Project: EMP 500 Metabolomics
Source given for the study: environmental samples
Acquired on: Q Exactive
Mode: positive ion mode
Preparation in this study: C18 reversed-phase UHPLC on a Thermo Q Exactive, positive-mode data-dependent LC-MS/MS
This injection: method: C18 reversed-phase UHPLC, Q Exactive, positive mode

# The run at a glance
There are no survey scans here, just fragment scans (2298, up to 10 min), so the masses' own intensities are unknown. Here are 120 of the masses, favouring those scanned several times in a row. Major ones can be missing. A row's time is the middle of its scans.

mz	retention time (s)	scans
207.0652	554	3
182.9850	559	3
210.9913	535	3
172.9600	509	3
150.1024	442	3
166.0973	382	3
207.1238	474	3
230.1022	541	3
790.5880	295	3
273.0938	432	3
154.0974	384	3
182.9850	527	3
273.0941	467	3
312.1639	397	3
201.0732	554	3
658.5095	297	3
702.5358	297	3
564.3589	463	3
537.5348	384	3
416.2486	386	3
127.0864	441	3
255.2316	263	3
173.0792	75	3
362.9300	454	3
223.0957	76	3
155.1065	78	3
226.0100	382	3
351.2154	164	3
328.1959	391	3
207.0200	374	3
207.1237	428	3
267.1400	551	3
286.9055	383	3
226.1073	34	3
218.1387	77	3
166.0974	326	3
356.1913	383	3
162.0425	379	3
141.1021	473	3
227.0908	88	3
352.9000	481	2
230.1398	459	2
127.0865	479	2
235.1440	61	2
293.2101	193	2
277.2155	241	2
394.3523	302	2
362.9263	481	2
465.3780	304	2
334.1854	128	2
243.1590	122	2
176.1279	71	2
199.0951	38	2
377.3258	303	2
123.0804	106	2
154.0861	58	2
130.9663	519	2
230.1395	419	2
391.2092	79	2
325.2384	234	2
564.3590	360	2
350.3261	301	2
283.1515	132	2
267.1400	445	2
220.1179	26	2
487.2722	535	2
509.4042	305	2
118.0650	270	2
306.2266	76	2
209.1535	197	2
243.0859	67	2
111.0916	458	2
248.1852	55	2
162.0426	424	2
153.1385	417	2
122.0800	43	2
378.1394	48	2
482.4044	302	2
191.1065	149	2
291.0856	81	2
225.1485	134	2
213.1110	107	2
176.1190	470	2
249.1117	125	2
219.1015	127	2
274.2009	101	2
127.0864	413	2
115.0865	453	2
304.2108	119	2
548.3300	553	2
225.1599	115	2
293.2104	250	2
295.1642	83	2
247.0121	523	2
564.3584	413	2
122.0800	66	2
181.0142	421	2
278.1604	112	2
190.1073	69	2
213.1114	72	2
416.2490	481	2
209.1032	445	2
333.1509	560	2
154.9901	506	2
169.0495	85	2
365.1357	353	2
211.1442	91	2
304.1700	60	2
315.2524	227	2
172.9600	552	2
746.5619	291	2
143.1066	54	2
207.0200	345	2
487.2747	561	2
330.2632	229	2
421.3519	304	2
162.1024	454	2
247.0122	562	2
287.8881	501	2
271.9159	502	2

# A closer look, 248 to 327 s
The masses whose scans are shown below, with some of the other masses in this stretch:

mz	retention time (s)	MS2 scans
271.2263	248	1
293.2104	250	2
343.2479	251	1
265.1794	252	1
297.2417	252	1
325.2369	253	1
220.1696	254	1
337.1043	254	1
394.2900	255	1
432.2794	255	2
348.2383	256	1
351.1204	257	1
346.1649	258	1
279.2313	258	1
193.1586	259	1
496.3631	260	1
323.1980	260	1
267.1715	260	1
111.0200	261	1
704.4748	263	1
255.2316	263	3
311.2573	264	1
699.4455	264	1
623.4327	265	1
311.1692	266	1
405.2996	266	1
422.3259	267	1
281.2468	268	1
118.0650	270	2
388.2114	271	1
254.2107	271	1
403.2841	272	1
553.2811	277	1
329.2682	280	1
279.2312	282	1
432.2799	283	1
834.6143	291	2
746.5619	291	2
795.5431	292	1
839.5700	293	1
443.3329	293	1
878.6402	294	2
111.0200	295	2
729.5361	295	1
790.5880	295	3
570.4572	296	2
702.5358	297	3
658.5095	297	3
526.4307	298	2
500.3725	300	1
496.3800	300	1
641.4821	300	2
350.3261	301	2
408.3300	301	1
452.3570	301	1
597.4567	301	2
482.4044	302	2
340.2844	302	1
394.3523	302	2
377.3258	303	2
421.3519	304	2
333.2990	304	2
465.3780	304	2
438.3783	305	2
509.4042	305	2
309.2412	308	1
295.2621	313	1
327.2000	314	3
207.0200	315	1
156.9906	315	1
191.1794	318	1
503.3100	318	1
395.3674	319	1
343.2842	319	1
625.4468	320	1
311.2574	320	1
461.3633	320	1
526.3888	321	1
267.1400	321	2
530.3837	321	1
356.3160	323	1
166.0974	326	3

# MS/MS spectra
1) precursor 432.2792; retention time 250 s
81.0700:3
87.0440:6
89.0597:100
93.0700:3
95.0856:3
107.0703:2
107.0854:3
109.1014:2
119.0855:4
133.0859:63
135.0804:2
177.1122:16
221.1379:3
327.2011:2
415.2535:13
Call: [M+NH4]+ of C18H38O10, probably Nonaethylene glycol, OCCOCCOCCOCCOCCOCCOCCOCCOCCO. Estimated probability 0.86.
Ranked candidates for C18H38O10 [M+NH4]+: Nonaethylene glycol, OCCOCCOCCOCCOCCOCCOCCOCCOCCO (86%); none of these (14%)
Assigned peaks: m/z 87.0440 C4H7O2+; m/z 89.0597 C4H9O2+ (piece *CCOCCO); m/z 133.0859 C6H13O3+ (piece *CCOCCOCCO); m/z 177.1122 C8H17O4+ (piece *CCOCCOCCOCCO); m/z 415.2535 C18H39O10+ (loss of NH3)

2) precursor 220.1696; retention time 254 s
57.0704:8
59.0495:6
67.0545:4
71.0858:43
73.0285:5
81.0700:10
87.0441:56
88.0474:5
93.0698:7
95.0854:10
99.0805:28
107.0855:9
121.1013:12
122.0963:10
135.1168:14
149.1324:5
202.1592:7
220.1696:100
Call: Likely formula C14H21NO ([M+H]+, ion C14H22NO+). Estimated probability 0.76.
Assigned peaks: m/z 57.0704 C4H9+; m/z 59.0495 C3H7O+; m/z 67.0545 C5H7+; m/z 71.0858 C5H11+; m/z 81.0700 C6H9+; m/z 93.0698 C7H9+; m/z 95.0854 C7H11+; m/z 99.0805 C6H11O+; m/z 107.0855 C8H11+; m/z 121.1013 C9H13+ (loss of C5H9NO); m/z 122.0963 C8H12N+ (loss of C6H10O); m/z 135.1168 C10H15+ (loss of C4H7NO); m/z 149.1324 C11H17+ (loss of C3H5NO); m/z 202.1592 C14H20N+ (loss of H2O); m/z 220.1696 C14H22NO+ (precursor)

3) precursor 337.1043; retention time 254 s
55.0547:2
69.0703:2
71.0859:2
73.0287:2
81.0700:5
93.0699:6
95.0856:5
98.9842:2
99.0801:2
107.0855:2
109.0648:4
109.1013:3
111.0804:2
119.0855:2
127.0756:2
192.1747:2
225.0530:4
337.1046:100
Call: Likely formula C18H18O5 ([M+Na]+, ion C18H18NaO5+). This scan alone may not settle the call. Estimated probability 0.72.
Assigned peaks: m/z 55.0547 C4H7+; m/z 69.0703 C5H9+; m/z 71.0859 C5H11+; m/z 73.0287 C3H5O2+; m/z 81.0700 C6H9+; m/z 93.0699 C7H9+; m/z 95.0856 C7H11+; m/z 99.0801 C6H11O+; m/z 107.0855 C8H11+; m/z 109.0648 C7H9O+; m/z 109.1013 C8H13+; m/z 111.0804 C7H11O+; m/z 119.0855 C9H11+; m/z 127.0756 C7H11O2+; m/z 225.0530 C12H10NaO3+; m/z 337.1046 C18H18NaO5+ (precursor)

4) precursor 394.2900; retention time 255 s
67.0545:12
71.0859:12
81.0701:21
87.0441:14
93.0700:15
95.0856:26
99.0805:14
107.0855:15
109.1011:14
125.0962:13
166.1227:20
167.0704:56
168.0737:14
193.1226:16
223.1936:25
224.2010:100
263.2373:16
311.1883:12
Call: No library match. Formula: undetermined. Low-mass fragments fit 166.1227 C10H16NO+, 125.0962 C8H13O+, 109.1011 C8H13+, 107.0855 C8H11+, 99.0805 C6H11O+, 95.0856 C7H11+, 93.0700 C7H9+, 87.0441 C4H7O2+, 81.0701 C6H9+, 71.0859 C5H11+, 67.0545 C5H7+.

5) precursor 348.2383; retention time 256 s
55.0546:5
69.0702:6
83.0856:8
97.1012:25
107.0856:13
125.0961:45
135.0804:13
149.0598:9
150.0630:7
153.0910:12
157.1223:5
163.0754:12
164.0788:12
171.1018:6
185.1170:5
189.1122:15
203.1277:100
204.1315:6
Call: Likely formula C17H30O6 ([M+NH4]+, ion C17H34NO6+). Estimated probability 0.84.
Assigned peaks: m/z 55.0546 C4H7+; m/z 69.0702 C5H9+; m/z 83.0856 C6H11+; m/z 97.1012 C7H13+; m/z 107.0856 C8H11+; m/z 125.0961 C8H13O+; m/z 135.0804 C9H11O+; m/z 149.0598 C9H9O2+; m/z 153.0910 C9H13O2+; m/z 157.1223 C9H17O2+; m/z 163.0754 C10H11O2+; m/z 171.1018 C9H15O3+; m/z 185.1170 C10H17O3+; m/z 189.1122 C9H17O4+; m/z 203.1277 C10H19O4+

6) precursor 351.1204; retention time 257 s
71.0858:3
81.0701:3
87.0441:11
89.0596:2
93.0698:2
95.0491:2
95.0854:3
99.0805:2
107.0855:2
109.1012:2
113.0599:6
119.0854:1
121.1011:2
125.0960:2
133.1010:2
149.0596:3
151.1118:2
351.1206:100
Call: Likely formula C19H20O5 ([M+Na]+, ion C19H20NaO5+). This ion alone may not settle the call. Estimated probability 0.82.
Assigned peaks: m/z 71.0858 C5H11+; m/z 81.0701 C6H9+; m/z 87.0441 C4H7O2+; m/z 93.0698 C7H9+; m/z 95.0491 C6H7O+; m/z 95.0854 C7H11+; m/z 99.0805 C6H11O+; m/z 107.0855 C8H11+; m/z 109.1012 C8H13+; m/z 113.0599 C6H9O2+; m/z 119.0854 C9H11+; m/z 121.1011 C9H13+; m/z 125.0960 C8H13O+; m/z 133.1010 C10H13+; m/z 149.0596 C9H9O2+; m/z 151.1118 C10H15O+; m/z 351.1206 C19H20NaO5+ (precursor)

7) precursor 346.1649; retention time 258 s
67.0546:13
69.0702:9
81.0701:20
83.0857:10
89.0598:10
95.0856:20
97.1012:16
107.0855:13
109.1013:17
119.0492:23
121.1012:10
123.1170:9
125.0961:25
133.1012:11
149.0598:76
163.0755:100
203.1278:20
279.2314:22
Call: Comes out with scan 6, and together they fit one molecule, C19H20O5, as [M+Na]+ there and [M+NH4]+ here. Tentatively 2-(2-benzoyloxyethoxy)ethyl 4-methylbenzoate, Cc1ccc(C(=O)OCCOCCOC(=O)c2ccccc2)cc1 or a related isomer (C19H20O5, [M+NH4]+). Estimated probability 0.51.
Ranked candidates for C19H20O5 [M+NH4]+: 2-(2-benzoyloxyethoxy)ethyl 4-methylbenzoate, Cc1ccc(C(=O)OCCOCCOC(=O)c2ccccc2)cc1 (38%); none of these (62%)
Assigned peaks: m/z 67.0546 C5H7+; m/z 69.0702 C5H9+; m/z 81.0701 C6H9+; m/z 83.0857 C6H11+; m/z 95.0856 C7H11+; m/z 97.1012 C7H13+; m/z 107.0855 C8H11+; m/z 109.1013 C8H13+; m/z 119.0492 C8H7O+; m/z 121.1012 C9H13+; m/z 123.1170 C9H15+; m/z 125.0961 C8H13O+; m/z 133.1012 C10H13+; m/z 149.0598 C9H9O2+; m/z 163.0755 C10H11O2+; m/z 203.1278 C10H19O4+

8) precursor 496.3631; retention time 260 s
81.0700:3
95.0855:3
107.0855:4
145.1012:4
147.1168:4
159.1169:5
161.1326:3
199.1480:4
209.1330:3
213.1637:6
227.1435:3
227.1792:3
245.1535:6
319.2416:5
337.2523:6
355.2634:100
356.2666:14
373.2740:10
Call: The ion is C28H50NO6+. Some main peaks are unassigned, so the spectrum may be mixed.

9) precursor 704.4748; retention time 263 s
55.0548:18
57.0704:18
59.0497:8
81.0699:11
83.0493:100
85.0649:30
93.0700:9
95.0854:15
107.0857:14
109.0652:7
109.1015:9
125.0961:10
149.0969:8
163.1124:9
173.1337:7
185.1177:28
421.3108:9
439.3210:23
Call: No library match. Candidate ion formulas, none certain: C40H66NO9+ 0.24. Low-mass fragments fit 163.1124 C11H15O+, 125.0961 C8H13O+, 109.1015 C8H13+, 109.0652 C7H9O+, 107.0857 C8H11+, 95.0854 C7H11+, 93.0700 C7H9+, 85.0649 C5H9O+, 83.0493 C5H7O+, 81.0699 C6H9+, 59.0497 C3H7O+, 57.0704 C4H9+, 55.0548 C4H7+.

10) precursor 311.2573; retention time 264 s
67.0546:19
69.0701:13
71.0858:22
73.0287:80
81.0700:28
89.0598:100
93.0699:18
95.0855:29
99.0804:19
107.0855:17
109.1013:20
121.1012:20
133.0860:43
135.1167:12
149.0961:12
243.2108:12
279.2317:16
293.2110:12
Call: Tentative composition C19H35O3+. Estimated probability 0.59.
Assigned peaks: m/z 67.0546 C5H7+; m/z 69.0701 C5H9+; m/z 71.0858 C5H11+; m/z 73.0287 C3H5O2+; m/z 81.0700 C6H9+; m/z 93.0699 C7H9+; m/z 95.0855 C7H11+; m/z 99.0804 C6H11O+; m/z 107.0855 C8H11+; m/z 109.1013 C8H13+; m/z 121.1012 C9H13+; m/z 135.1167 C10H15+; m/z 149.0961 C10H13O+; m/z 243.2108 C18H27+; m/z 279.2317 C18H31O2+ (loss of CH4O)

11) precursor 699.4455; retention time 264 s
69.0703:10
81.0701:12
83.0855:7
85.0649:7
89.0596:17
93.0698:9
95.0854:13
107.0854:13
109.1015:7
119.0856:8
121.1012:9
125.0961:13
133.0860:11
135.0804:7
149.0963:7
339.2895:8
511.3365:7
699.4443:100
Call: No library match. Candidate ion formulas, none certain: C41H63O9+ 0.65. Top candidate: [M+H]+ of C41H62O9. If C41H63O9+: fragments: 339.2895 C21H39O3+, 149.0963 C10H13O+, 135.0804 C9H11O+, 125.0961 C8H13O+, 121.1012 C9H13+, 119.0856 C9H11+, 109.1015 C8H13+, 107.0854 C8H11+, 95.0854 C7H11+, 93.0698 C7H9+, 85.0649 C5H9O+, 83.0855 C6H11+, 81.0701 C6H9+, 69.0703 C5H9+.

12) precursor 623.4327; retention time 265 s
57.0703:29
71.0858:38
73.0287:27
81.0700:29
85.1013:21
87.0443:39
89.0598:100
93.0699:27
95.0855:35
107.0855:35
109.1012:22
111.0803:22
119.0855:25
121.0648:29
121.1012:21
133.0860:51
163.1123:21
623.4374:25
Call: Tentative composition C39H59O6+. This scan alone may not settle the call. Estimated probability 0.84.
Assigned peaks: m/z 57.0703 C4H9+; m/z 71.0858 C5H11+; m/z 73.0287 C3H5O2+; m/z 81.0700 C6H9+; m/z 85.1013 C6H13+; m/z 87.0443 C4H7O2+; m/z 93.0699 C7H9+; m/z 95.0855 C7H11+; m/z 107.0855 C8H11+; m/z 109.1012 C8H13+; m/z 111.0803 C7H11O+; m/z 119.0855 C9H11+; m/z 121.0648 C8H9O+; m/z 121.1012 C9H13+; m/z 163.1123 C11H15O+; m/z 623.4374 C39H59O6+ (precursor)

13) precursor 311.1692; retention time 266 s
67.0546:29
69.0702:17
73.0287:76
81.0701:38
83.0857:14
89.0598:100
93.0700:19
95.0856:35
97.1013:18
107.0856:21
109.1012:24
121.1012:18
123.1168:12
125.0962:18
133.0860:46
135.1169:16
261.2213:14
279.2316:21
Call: Likely formula C13H26O8 ([M+H]+, ion C13H27O8+). Estimated probability 0.76.
Ranked candidates for C13H26O8 [M+H]+: O=COCCOCCOCCOCCOCCOCCO (48%); O=C(O)CCOCCOCCOCCOCCOCCO (4%); none of these (48%)
Assigned peaks: m/z 67.0546 C5H7+; m/z 69.0702 C5H9+; m/z 73.0287 C3H5O2+; m/z 81.0701 C6H9+; m/z 83.0857 C6H11+; m/z 89.0598 C4H9O2+; m/z 93.0700 C7H9+; m/z 95.0856 C7H11+; m/z 97.1013 C7H13+; m/z 107.0856 C8H11+; m/z 109.1012 C8H13+; m/z 121.1012 C9H13+; m/z 123.1168 C9H15+; m/z 125.0962 C8H13O+; m/z 133.0860 C6H13O3+; m/z 135.1169 C10H15+

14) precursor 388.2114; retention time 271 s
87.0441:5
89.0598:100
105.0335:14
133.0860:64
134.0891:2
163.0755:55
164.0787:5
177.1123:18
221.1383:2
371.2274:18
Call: Tentative composition C22H30NO5+. Estimated probability 0.64.
Assigned peaks: m/z 87.0441 C4H7O2+; m/z 105.0335 C7H5O+; m/z 163.0755 C10H11O2+

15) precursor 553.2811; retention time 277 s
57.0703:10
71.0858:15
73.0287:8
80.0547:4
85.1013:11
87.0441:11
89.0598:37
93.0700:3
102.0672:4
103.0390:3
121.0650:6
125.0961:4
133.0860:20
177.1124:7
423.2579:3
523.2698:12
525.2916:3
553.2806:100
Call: Tentative composition C23H46NaO13+. This ion alone may not settle the call. Estimated probability 0.59.
Assigned peaks: m/z 57.0703 C4H9+; m/z 71.0858 C5H11+; m/z 73.0287 C3H5O2+; m/z 85.1013 C6H13+; m/z 87.0441 C4H7O2+; m/z 89.0598 C4H9O2+; m/z 93.0700 C7H9+; m/z 103.0390 C4H7O3+; m/z 121.0650 C8H9O+; m/z 125.0961 C8H13O+; m/z 133.0860 C6H13O3+; m/z 177.1124 C8H17O4+; m/z 423.2579 C20H39O9+; m/z 523.2698 C22H44NaO12+ (loss of CH2O); m/z 553.2806 C23H46NaO13+ (precursor)

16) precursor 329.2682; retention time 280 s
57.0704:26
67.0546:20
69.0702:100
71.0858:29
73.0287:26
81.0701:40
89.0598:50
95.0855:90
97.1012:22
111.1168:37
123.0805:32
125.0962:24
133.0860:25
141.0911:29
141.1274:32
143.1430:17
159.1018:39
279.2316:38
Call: Likely formula C19H36O4 ([M+H]+, ion C19H37O4+). Estimated probability 0.75.
Assigned peaks: m/z 57.0704 C4H9+; m/z 67.0546 C5H7+; m/z 69.0702 C5H9+; m/z 71.0858 C5H11+; m/z 73.0287 C3H5O2+; m/z 81.0701 C6H9+; m/z 95.0855 C7H11+; m/z 97.1012 C7H13+; m/z 111.1168 C8H15+; m/z 123.0805 C8H11O+; m/z 125.0962 C8H13O+; m/z 141.0911 C8H13O2+; m/z 141.1274 C9H17O+; m/z 143.1430 C9H19O+; m/z 159.1018 C8H15O3+; m/z 279.2316 C18H31O2+

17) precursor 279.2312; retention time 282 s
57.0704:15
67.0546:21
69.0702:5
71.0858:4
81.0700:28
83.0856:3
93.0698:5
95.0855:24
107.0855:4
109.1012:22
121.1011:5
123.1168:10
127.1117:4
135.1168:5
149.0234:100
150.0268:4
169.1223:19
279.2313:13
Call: The ion is C18H31O2+. Estimated probability 1.00.
Assigned peaks: m/z 57.0704 C4H9+; m/z 67.0546 C5H7+; m/z 69.0702 C5H9+; m/z 81.0700 C6H9+; m/z 93.0698 C7H9+; m/z 95.0855 C7H11+; m/z 107.0855 C8H11+; m/z 109.1012 C8H13+; m/z 121.1011 C9H13+; m/z 123.1168 C9H15+; m/z 135.1168 C10H15+; m/z 169.1223 C10H17O2+; m/z 279.2313 C18H31O2+ (precursor)

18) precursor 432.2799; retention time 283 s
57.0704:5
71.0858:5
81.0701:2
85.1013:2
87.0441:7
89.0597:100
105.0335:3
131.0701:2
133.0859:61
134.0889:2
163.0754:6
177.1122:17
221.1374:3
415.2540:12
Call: [M+NH4]+ of C18H38O10, probably Nonaethylene glycol, OCCOCCOCCOCCOCCOCCOCCOCCOCCO. Estimated probability 0.87. Likely class: Organooxygen compounds.
Ranked candidates for C18H38O10 [M+NH4]+: Nonaethylene glycol, OCCOCCOCCOCCOCCOCCOCCOCCOCCO (87%); none of these (13%)
Assigned peaks: m/z 57.0704 C4H9+; m/z 71.0858 C5H11+; m/z 87.0441 C4H7O2+; m/z 89.0597 C4H9O2+ (piece *CCOCCO); m/z 133.0859 C6H13O3+ (piece *CCOCCOCCO); m/z 163.0754 C10H11O2+; m/z 177.1122 C8H17O4+ (piece *CCOCCOCCOCCO); m/z 415.2540 C18H39O10+ (loss of NH3)

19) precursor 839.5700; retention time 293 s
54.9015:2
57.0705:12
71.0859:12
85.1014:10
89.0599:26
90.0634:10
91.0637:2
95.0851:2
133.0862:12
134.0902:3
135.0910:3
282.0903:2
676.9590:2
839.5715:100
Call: Likely formula C41H84O15 ([M+Na]+, ion C41H84NaO15+). This ion alone may not settle the call. Estimated probability 0.77.
Assigned peaks: m/z 57.0705 C4H9+; m/z 71.0859 C5H11+; m/z 85.1014 C6H13+; m/z 89.0599 C4H9O2+; m/z 95.0851 C7H11+; m/z 133.0862 C6H13O3+; m/z 839.5715 C41H84NaO15+ (precursor)

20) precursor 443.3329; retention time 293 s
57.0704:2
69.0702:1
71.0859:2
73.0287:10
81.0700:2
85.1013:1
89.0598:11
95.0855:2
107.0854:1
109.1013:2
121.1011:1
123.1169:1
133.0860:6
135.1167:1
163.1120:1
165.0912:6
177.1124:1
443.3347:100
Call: Likely formula C23H48O6 ([M+Na]+, ion C23H48NaO6+). Estimated probability 0.83. Likely class: Organooxygen compounds. This ion alone may not settle the call.
Assigned peaks: m/z 57.0704 C4H9+; m/z 69.0702 C5H9+; m/z 71.0859 C5H11+; m/z 73.0287 C3H5O2+; m/z 81.0700 C6H9+; m/z 85.1013 C6H13+; m/z 95.0855 C7H11+; m/z 107.0854 C8H11+; m/z 109.1013 C8H13+; m/z 121.1011 C9H13+; m/z 123.1169 C9H15+; m/z 135.1167 C10H15+; m/z 163.1120 C11H15O+; m/z 165.0912 C10H13O2+; m/z 443.3347 C23H48NaO6+ (precursor)

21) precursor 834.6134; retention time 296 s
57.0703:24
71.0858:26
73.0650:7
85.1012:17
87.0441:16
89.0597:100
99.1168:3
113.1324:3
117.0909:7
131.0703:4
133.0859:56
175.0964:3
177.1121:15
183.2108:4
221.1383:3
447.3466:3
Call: Comes out with scan 19, and the two masses fit one molecule, C41H84O15, as [M+Na]+ there and [M+NH4]+ here. That would make the ion C41H88NO15+.
Ranked candidates for C41H84O15 [M+NH4]+: CCCCCCCCCCCCCOCCOCCOCCOCCOCCOCCOCCOCCOCCOCCOCCOCCOCCOCCO (28%); CC(C)CCCCCCCCCCOCCOCCOCCOCCOCCOCCOCCOCCOCCOCCOCCOCCOCCOCCO (6%); none of these (66%)
Assigned peaks: m/z 57.0703 C4H9+; m/z 71.0858 C5H11+; m/z 73.0650 C4H9O+; m/z 85.1012 C6H13+; m/z 87.0441 C4H7O2+; m/z 89.0597 C4H9O2+; m/z 117.0909 C6H13O2+; m/z 131.0703 C6H11O3+; m/z 133.0859 C6H13O3+; m/z 177.1121 C8H17O4+

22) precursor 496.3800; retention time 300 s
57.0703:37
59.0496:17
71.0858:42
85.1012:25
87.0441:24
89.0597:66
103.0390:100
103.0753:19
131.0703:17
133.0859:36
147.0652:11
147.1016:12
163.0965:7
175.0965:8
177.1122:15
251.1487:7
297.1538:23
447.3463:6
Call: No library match. Formula: undetermined. Low-mass fragments fit 147.1016 C7H15O3+, 133.0859 C6H13O3+, 131.0703 C6H11O3+, 103.0753 C5H11O2+, 103.0390 C4H7O3+, 89.0597 C4H9O2+, 87.0441 C4H7O2+, 85.1012 C6H13+, 71.0858 C5H11+, 59.0496 C3H7O+, 57.0703 C4H9+. Possible markers: 133.0859 (polyethylene glycol unit), 89.0597 (polyethylene glycol unit).

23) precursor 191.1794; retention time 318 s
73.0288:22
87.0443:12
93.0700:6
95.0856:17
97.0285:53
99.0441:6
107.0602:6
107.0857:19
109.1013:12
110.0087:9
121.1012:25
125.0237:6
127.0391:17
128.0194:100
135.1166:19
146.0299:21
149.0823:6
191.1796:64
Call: The ion is C14H23+. Some main peaks are unassigned, so the spectrum may be mixed.

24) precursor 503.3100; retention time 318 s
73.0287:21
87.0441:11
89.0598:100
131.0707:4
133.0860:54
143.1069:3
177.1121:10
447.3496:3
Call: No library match. Candidate ion formulas, none certain: C28H43N2O6+ 0.27. Low-mass fragments fit 133.0860 C6H13O3+, 89.0598 C4H9O2+, 87.0441 C4H7O2+, 73.0287 C3H5O2+. Possible markers: 133.0860 (polyethylene glycol unit), 89.0598 (polyethylene glycol unit).

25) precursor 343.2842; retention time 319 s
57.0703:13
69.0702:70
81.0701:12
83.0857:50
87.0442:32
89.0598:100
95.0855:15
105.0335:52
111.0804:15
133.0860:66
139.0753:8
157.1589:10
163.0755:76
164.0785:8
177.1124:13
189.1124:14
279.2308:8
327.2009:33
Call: Tentative composition C20H39O4+. Estimated probability 0.61.
Assigned peaks: m/z 57.0703 C4H9+; m/z 69.0702 C5H9+; m/z 81.0701 C6H9+; m/z 83.0857 C6H11+; m/z 87.0442 C4H7O2+; m/z 95.0855 C7H11+; m/z 105.0335 C7H5O+; m/z 111.0804 C7H11O+; m/z 139.0753 C8H11O2+; m/z 157.1589 C10H21O+; m/z 189.1124 C9H17O4+; m/z 279.2308 C18H31O2+

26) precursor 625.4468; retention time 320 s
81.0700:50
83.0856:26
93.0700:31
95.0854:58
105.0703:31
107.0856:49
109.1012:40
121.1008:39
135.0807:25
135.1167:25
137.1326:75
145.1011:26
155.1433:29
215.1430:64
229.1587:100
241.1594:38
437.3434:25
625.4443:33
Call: Tentative composition C39H61O6+. This scan alone may not settle the call. Estimated probability 0.86.
Assigned peaks: m/z 81.0700 C6H9+; m/z 83.0856 C6H11+; m/z 93.0700 C7H9+; m/z 95.0854 C7H11+; m/z 105.0703 C8H9+; m/z 107.0856 C8H11+; m/z 109.1012 C8H13+; m/z 121.1008 C9H13+; m/z 135.0807 C9H11O+; m/z 135.1167 C10H15+; m/z 137.1326 C10H17+; m/z 145.1011 C11H13+; m/z 155.1433 C10H19O+; m/z 215.1430 C15H19O+; m/z 229.1587 C16H21O+; m/z 241.1594 C17H21O+; m/z 437.3434 C30H45O2+; m/z 625.4443 C39H61O6+ (precursor)

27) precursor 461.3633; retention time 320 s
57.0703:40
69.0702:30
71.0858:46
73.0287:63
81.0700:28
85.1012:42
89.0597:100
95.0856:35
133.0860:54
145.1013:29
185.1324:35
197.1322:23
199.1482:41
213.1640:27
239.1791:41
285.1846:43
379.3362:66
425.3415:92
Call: Tentative composition C29H49O4+. This scan alone may not settle the call. Estimated probability 0.78.
Assigned peaks: m/z 57.0703 C4H9+; m/z 69.0702 C5H9+; m/z 71.0858 C5H11+; m/z 73.0287 C3H5O2+; m/z 81.0700 C6H9+; m/z 85.1012 C6H13+; m/z 95.0856 C7H11+; m/z 145.1013 C11H13+; m/z 185.1324 C14H17+; m/z 197.1322 C15H17+; m/z 199.1482 C15H19+; m/z 213.1640 C16H21+; m/z 239.1791 C18H23+; m/z 379.3362 C28H43+; m/z 425.3415 C29H45O2+ (loss of 2 H2O)

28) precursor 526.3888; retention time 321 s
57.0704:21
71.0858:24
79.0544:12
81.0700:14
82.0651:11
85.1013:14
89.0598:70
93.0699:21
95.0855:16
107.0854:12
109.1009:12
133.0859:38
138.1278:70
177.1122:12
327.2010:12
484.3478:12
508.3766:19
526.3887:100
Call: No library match. Formula: undetermined. Low-mass fragments fit 138.1278 C9H16N+, 133.0859 C6H13O3+, 109.1009 C8H13+, 107.0854 C8H11+, 95.0855 C7H11+, 93.0699 C7H9+, 89.0598 C4H9O2+, 85.1013 C6H13+, 82.0651 C5H8N+, 81.0700 C6H9+, 79.0544 C6H7+, 71.0858 C5H11+, 57.0704 C4H9+. Possible markers: 133.0859 (polyethylene glycol unit), 89.0598 (polyethylene glycol unit).

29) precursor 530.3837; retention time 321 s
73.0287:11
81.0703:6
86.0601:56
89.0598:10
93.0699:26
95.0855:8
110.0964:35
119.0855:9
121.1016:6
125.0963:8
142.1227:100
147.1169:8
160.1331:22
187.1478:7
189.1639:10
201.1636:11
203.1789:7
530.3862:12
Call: Tentative composition C32H52NO5+. Estimated probability 0.89.
Ranked candidates for C32H51NO5 [M+H]+: COC(=O)CCCCCCNC(=O)C(C)C1CCC2C3CC=C4CC(OC(C)=O)CCC4(C)C3CCC12C (5%); COC1CC(C)CNC1=C(C)C1C(OC(C)=O)CC2C3CCC4CC(OC(C)=O)CCC4(C)C3CCC21C (3%); CC(CCC(=O)NCCCCCCCC(=O)O)C1CCC2C3C(=O)CC4CC(=O)CCC4(C)C3CCC12C (in silico) (3%); none of these (89%)
Assigned peaks: m/z 73.0287 C3H5O2+; m/z 81.0703 C6H9+; m/z 86.0601 C4H8NO+; m/z 93.0699 C7H9+; m/z 95.0855 C7H11+; m/z 110.0964 C7H12N+; m/z 119.0855 C9H11+; m/z 121.1016 C9H13+; m/z 125.0963 C8H13O+; m/z 142.1227 C8H16NO+; m/z 147.1169 C11H15+; m/z 160.1331 C8H18NO2+; m/z 187.1478 C14H19+; m/z 189.1639 C14H21+; m/z 201.1636 C15H21+; m/z 203.1789 C15H23+; m/z 530.3862 C32H52NO5+ (precursor)

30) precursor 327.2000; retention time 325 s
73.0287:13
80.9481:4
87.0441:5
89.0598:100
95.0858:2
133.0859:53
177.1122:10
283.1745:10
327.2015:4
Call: [M+H]+ of C14H30O8, probably heptaethylene glycol, OCCOCCOCCOCCOCCOCCOCCO. Estimated probability 0.73.
Ranked candidates for C14H30O8 [M+H]+: heptaethylene glycol, OCCOCCOCCOCCOCCOCCOCCO (73%); none of these (27%)
Assigned peaks: m/z 73.0287 C3H5O2+; m/z 87.0441 C4H7O2+; m/z 89.0598 C4H9O2+ (piece *CCOCCO); m/z 133.0859 C6H13O3+ (piece *CCOCCOCCO); m/z 177.1122 C8H17O4+ (piece *CCOCCOCCOCCO); m/z 283.1745 C12H27O7+ (loss of C2H4O); m/z 327.2015 C14H31O8+ (precursor)

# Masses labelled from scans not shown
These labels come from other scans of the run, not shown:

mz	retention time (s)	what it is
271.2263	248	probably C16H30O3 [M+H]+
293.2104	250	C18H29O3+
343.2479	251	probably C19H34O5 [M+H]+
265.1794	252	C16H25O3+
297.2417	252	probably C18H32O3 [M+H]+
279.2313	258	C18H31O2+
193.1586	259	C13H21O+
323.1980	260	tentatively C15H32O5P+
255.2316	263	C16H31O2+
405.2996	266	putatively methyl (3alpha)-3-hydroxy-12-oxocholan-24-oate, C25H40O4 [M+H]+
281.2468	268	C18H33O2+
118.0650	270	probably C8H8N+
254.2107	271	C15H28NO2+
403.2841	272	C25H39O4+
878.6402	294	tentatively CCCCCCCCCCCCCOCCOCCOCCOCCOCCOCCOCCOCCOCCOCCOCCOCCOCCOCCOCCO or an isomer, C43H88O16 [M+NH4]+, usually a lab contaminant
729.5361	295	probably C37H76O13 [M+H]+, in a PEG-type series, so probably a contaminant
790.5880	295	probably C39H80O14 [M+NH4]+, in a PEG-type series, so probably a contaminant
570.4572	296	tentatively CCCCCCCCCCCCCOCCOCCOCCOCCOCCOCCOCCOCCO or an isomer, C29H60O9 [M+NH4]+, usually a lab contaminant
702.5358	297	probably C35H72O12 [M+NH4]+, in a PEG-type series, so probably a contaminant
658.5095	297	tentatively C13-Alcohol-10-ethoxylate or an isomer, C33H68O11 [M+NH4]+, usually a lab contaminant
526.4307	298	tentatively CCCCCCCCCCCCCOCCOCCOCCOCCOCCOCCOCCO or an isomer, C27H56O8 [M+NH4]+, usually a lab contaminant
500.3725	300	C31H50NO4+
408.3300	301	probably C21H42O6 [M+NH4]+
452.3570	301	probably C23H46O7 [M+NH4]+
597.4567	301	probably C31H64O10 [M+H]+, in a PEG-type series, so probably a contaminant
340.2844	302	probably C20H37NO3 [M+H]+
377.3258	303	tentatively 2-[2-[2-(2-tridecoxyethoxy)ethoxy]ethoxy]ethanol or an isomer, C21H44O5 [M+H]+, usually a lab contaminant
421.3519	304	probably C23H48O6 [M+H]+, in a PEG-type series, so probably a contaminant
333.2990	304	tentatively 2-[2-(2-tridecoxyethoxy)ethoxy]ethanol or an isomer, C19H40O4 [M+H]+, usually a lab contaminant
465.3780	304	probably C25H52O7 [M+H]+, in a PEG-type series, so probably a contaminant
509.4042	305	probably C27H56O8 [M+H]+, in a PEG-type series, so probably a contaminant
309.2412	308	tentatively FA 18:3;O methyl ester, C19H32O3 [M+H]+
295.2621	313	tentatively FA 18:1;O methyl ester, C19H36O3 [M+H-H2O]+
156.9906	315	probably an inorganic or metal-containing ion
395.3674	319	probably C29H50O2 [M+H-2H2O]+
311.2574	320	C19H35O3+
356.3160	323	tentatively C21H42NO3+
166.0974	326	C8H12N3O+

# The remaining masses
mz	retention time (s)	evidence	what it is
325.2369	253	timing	probably [M+H-H2O]+ of the molecule that gives 343.2479 (C19H34O5)
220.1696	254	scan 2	probably C14H21NO [M+H]+
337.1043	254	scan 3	probably C18H18O5 [M+Na]+
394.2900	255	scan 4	unknown
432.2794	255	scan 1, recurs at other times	likely Nonaethylene glycol, C18H38O10 [M+NH4]+, usually a lab contaminant (perhaps background, or a peak's tail)
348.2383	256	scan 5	probably C17H30O6 [M+NH4]+
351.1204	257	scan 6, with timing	probably [M+Na]+ of the molecule that gives 346.1649 (tentatively 2-(2-benzoyloxyethoxy)ethyl 4-methylbenzoate or an isomer), usually a lab contaminant
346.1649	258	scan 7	tentatively 2-(2-benzoyloxyethoxy)ethyl 4-methylbenzoate or an isomer, C19H20O5 [M+NH4]+, usually a lab contaminant
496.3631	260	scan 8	probably C28H50NO6+ (the spectrum may be mixed)
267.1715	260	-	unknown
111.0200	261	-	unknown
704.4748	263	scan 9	unknown
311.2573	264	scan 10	tentatively C19H35O3+
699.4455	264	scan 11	unknown
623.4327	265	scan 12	tentatively C39H59O6+
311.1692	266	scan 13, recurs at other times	probably C13H26O8 [M+H]+ (perhaps background, or a peak's tail)
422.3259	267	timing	probably [M+NH4]+ of the molecule that gives 405.2996 (C25H40O4)
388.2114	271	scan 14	tentatively C22H30NO5+
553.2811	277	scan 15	tentatively C23H46NaO13+
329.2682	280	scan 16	probably C19H36O4 [M+H]+
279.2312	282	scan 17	C18H31O2+
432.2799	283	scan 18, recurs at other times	likely Nonaethylene glycol, C18H38O10 [M+NH4]+, usually a lab contaminant (perhaps background, or a peak's tail)
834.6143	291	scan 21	probably C41H84O15 [M+NH4]+, in a PEG-type series, so probably a contaminant
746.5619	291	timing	probably [M+NH4]+ of the molecule that gives 729.5361 (C37H76O13), in a PEG-type series, so probably a contaminant
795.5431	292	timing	probably [M+Na]+ of the molecule that gives 790.5880 (C39H80O14), in a PEG-type series, so probably a contaminant
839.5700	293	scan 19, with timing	probably [M+Na]+ of the molecule that gives 834.6143 (C41H84O15), in a PEG-type series, so probably a contaminant
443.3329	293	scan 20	probably C23H48O6 [M+Na]+
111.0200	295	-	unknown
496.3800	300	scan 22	unknown
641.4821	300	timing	probably [M+H]+ of the molecule that gives 658.5095 (tentatively C13-Alcohol-10-ethoxylate or an isomer), usually a lab contaminant
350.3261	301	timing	probably [M+NH4]+ of the molecule that gives 333.2990 (tentatively 2-[2-(2-tridecoxyethoxy)ethoxy]ethanol or an isomer), usually a lab contaminant
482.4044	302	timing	probably [M+NH4]+ of the molecule that gives 465.3780 (C25H52O7), in a PEG-type series, so probably a contaminant
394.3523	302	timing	probably [M+NH4]+ of the molecule that gives 377.3258 (C21H44O5), usually a lab contaminant
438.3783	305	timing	probably [M+NH4]+ of the molecule that gives 421.3519 (C23H48O6), in a PEG-type series, so probably a contaminant
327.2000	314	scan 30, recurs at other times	likely heptaethylene glycol, C14H30O8 [M+H]+, usually a lab contaminant (perhaps background, or a peak's tail)
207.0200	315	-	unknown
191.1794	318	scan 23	probably C14H23+ (the spectrum may be mixed)
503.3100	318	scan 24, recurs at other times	unknown (perhaps background, or a peak's tail)
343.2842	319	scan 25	tentatively C20H39O4+
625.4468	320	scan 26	tentatively C39H61O6+
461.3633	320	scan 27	tentatively C29H49O4+
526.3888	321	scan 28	unknown
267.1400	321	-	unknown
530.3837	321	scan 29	tentatively C32H52NO5+

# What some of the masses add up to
- At 251 s, 2 masses probably come from one molecule, C19H34O5: 343.2479 [M+H]+ and 325.2369 [M+H-H2O]+.
- At 258 s, 2 masses probably come from one molecule, tentatively 2-(2-benzoyloxyethoxy)ethyl 4-methylbenzoate or an isomer (C19H20O5), usually a lab contaminant: 346.1649 [M+NH4]+ and 351.1204 [M+Na]+.
- At 266 s, 2 masses probably come from one molecule, putatively methyl (3alpha)-3-hydroxy-12-oxocholan-24-oate (C25H40O4): 405.2996 [M+H]+ and 422.3259 [M+NH4]+.
- At 291 s, 2 masses probably come from one molecule, C41H84O15, in a PEG-type series, so probably a contaminant: 834.6143 [M+NH4]+ and 839.5700 [M+Na]+.
- At 295 s, 2 masses probably come from one molecule, C37H76O13, in a PEG-type series, so probably a contaminant: 729.5361 [M+H]+ and 746.5619 [M+NH4]+.
- At 295 s, 2 masses probably come from one molecule, C39H80O14, in a PEG-type series, so probably a contaminant: 790.5880 [M+NH4]+ and 795.5431 [M+Na]+.
- At 297 s, 2 masses probably come from one molecule, tentatively C13-Alcohol-10-ethoxylate or an isomer (C33H68O11), usually a lab contaminant: 658.5095 [M+NH4]+ and 641.4821 [M+H]+.
- At 303 s, 2 masses probably come from one molecule, tentatively 2-[2-[2-(2-tridecoxyethoxy)ethoxy]ethoxy]ethanol or an isomer (C21H44O5), usually a lab contaminant: 377.3258 [M+H]+ and 394.3523 [M+NH4]+.
- At 304 s, 2 masses probably come from one molecule, C23H48O6, in a PEG-type series, so probably a contaminant: 421.3519 [M+H]+ and 438.3783 [M+NH4]+.
- At 304 s, 2 masses probably come from one molecule, tentatively 2-[2-(2-tridecoxyethoxy)ethoxy]ethanol or an isomer (C19H40O4), usually a lab contaminant: 333.2990 [M+H]+ and 350.3261 [M+NH4]+.
- At 304 s, 2 masses probably come from one molecule, C25H52O7, in a PEG-type series, so probably a contaminant: 465.3780 [M+H]+ and 482.4044 [M+NH4]+.